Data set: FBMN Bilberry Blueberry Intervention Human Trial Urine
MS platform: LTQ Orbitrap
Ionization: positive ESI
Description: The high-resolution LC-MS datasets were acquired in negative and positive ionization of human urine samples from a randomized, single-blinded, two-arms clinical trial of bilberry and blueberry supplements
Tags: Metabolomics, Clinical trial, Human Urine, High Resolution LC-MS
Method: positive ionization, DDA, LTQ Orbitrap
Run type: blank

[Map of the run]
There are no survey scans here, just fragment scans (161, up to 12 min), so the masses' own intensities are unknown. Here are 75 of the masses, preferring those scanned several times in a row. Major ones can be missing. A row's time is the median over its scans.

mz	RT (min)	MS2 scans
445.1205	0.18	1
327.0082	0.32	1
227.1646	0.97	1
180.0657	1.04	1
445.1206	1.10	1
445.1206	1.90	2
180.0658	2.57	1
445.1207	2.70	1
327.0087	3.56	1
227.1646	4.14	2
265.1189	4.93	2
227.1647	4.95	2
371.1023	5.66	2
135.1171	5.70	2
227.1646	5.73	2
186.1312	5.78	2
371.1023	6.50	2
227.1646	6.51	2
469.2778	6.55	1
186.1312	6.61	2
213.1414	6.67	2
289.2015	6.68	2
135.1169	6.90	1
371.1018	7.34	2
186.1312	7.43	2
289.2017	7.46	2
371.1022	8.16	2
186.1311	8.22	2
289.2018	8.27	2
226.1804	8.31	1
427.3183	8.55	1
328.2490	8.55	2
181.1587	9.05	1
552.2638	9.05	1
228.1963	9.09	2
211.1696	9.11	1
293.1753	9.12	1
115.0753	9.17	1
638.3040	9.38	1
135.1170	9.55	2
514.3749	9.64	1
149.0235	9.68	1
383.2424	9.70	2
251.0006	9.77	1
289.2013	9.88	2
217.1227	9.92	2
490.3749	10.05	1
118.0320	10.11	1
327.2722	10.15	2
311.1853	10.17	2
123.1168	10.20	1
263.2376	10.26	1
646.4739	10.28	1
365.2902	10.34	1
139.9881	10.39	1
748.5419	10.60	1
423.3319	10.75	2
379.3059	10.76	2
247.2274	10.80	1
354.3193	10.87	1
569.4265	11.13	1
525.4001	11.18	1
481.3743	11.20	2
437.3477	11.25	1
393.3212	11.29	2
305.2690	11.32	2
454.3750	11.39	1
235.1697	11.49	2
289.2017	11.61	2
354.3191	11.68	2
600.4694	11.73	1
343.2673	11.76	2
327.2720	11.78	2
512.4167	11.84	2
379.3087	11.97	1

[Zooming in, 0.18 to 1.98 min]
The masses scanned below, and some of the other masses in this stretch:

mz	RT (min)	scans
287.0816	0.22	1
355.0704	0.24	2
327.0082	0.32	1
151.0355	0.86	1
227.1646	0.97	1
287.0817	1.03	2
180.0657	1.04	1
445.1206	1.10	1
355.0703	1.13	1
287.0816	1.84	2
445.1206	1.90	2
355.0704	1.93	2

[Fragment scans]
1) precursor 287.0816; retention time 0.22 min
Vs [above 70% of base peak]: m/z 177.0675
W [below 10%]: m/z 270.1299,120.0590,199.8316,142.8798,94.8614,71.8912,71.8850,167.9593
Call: Ion formula probably C9H21O6P2+. A better scan would help confirm this. Estimated probability 0.60.
Peak formulas, by exact mass:
  177.0675 C7H14O3P+
Ranked candidates for C9H20O6P2 [M+H]+:
  0.21 CCC1(COP(C)(=O)OC)COP(C)(=O)OC1
  0.79 none of these

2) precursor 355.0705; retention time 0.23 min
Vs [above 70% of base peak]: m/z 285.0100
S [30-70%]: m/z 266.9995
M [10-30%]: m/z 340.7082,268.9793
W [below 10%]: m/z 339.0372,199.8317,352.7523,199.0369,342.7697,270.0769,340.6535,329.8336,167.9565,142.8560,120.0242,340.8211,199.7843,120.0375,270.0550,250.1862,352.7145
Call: Likely siloxane background ion. Estimated probability 0.95.

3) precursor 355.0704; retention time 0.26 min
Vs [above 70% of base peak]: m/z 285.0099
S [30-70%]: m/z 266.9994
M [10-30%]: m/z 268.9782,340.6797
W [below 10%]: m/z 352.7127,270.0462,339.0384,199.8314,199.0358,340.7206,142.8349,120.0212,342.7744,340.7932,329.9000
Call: Likely siloxane background ion. Estimated probability 0.95.

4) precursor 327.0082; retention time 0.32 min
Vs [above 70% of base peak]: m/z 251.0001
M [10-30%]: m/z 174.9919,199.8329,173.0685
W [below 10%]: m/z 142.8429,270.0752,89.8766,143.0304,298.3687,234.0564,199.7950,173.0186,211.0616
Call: Ion C9H19Cl3O4P+, likely [M+H]+ of C9H18Cl3O4P; structure open.

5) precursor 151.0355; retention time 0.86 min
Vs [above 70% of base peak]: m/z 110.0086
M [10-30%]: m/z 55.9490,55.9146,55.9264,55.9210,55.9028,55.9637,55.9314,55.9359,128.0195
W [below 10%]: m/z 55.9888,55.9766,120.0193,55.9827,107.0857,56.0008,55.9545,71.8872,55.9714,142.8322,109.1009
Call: Unassigned.

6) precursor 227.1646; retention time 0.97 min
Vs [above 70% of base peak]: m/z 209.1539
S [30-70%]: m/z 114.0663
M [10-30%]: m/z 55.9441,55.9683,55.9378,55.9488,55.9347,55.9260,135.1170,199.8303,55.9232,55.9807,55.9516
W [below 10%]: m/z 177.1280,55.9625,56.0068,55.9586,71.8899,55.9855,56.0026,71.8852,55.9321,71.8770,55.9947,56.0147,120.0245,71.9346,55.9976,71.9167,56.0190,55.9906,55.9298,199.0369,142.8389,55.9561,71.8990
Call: Precursor loses H2O to 209.1539.

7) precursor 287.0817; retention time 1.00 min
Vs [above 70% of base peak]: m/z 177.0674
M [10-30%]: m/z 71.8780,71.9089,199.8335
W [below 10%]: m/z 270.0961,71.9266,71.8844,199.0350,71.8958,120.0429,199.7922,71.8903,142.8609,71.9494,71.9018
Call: Tentatively CCC1(COP(C)(=O)OC)COP(C)(=O)OC1 (C9H20O6P2, [M+H]+). A better scan would help confirm this. Estimated probability 0.52.
Peak formulas, by exact mass:
  177.0674 C7H14O3P+
Ranked candidates for C9H20O6P2 [M+H]+:
  0.52 CCC1(COP(C)(=O)OC)COP(C)(=O)OC1
  0.48 none of these

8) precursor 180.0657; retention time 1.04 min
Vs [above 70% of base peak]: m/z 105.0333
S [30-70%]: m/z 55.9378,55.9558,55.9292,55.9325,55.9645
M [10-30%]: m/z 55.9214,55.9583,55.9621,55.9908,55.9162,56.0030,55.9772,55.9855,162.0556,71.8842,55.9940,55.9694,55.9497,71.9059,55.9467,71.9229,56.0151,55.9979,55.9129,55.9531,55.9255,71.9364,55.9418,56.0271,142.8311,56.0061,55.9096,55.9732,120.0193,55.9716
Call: Ion formula probably C9H10NO3+. Some main peaks are unassigned, so the spectrum may be mixed.

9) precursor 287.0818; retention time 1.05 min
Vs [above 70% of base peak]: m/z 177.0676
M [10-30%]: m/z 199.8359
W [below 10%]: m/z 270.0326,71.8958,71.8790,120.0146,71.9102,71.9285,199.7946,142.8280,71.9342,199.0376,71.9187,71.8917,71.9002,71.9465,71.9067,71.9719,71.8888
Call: Ion formula probably C9H21O6P2+. A better scan would help confirm this. Estimated probability 0.66.
Peak formulas, by exact mass:
  177.0676 C7H14O3P+
Ranked candidates for C9H20O6P2 [M+H]+:
  0.36 CCC1(COP(C)(=O)OC)COP(C)(=O)OC1
  0.64 none of these

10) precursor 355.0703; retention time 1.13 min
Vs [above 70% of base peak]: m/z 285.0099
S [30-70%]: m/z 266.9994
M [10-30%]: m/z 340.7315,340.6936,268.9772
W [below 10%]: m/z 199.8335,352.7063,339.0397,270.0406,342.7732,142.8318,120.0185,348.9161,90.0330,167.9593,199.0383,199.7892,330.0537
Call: Likely siloxane background ion. Estimated probability 0.95.

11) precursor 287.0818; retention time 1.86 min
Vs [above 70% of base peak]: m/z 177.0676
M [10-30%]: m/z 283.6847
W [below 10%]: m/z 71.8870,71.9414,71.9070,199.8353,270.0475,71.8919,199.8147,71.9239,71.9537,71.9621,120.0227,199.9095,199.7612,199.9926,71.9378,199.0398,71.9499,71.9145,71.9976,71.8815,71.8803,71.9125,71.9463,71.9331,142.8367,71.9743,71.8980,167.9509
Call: Ion formula probably C9H21O6P2+. A better scan would help confirm this. Estimated probability 0.71.
Peak formulas, by exact mass:
  177.0676 C7H14O3P+
Ranked candidates for C9H20O6P2 [M+H]+:
  0.24 CCC1(COP(C)(=O)OC)COP(C)(=O)OC1
  0.76 none of these

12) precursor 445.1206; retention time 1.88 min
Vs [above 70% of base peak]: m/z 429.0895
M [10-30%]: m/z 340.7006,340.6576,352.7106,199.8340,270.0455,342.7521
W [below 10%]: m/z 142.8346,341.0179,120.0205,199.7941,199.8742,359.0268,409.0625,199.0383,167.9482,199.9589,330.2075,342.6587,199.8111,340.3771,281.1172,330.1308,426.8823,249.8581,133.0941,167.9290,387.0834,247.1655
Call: Likely siloxane background ion. A better scan would help confirm this. Estimated probability 0.93.

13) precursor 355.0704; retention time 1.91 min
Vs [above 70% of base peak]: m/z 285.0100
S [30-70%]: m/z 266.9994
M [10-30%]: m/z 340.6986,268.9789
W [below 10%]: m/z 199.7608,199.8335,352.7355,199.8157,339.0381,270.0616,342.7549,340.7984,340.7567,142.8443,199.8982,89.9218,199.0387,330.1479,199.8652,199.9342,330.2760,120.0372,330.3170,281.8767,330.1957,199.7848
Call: Likely siloxane background ion. Estimated probability 0.95.

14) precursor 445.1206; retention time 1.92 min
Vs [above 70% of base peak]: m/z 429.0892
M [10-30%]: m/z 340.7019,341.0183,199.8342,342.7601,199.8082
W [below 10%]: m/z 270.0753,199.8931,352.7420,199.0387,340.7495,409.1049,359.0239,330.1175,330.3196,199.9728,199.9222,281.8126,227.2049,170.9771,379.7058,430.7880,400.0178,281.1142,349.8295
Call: Likely siloxane background ion. A better scan would help confirm this. Estimated probability 0.93.

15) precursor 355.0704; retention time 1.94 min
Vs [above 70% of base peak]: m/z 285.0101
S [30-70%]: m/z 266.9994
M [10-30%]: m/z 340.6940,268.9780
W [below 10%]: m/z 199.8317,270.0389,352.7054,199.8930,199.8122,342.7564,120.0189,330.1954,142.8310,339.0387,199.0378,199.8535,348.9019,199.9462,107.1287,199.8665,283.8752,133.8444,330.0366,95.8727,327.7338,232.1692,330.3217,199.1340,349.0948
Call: Likely siloxane background ion. Estimated probability 0.95.

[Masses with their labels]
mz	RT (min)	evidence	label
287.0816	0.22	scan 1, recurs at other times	tentatively C9H21O6P2+ (perhaps background, or a peak's tail)
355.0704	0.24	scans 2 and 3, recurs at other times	probably a siloxane background ion (perhaps background, or a peak's tail)
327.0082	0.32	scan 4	probably C9H18Cl3O4P [M+H]+
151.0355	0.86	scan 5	unknown
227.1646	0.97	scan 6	unknown
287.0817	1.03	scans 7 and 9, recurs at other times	tentatively CCC1(COP(C)(=O)OC)COP(C)(=O)OC1, C9H20O6P2 [M+H]+, usually a lab contaminant (perhaps background, or a peak's tail)
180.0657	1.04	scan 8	tentatively C9H10NO3+ (the spectrum may be mixed)
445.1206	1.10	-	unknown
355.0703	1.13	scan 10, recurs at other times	probably a siloxane background ion (perhaps background, or a peak's tail)
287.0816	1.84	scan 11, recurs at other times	tentatively C9H21O6P2+ (perhaps background, or a peak's tail)
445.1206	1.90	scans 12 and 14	probably a siloxane background ion
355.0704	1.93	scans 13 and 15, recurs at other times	probably a siloxane background ion (perhaps background, or a peak's tail)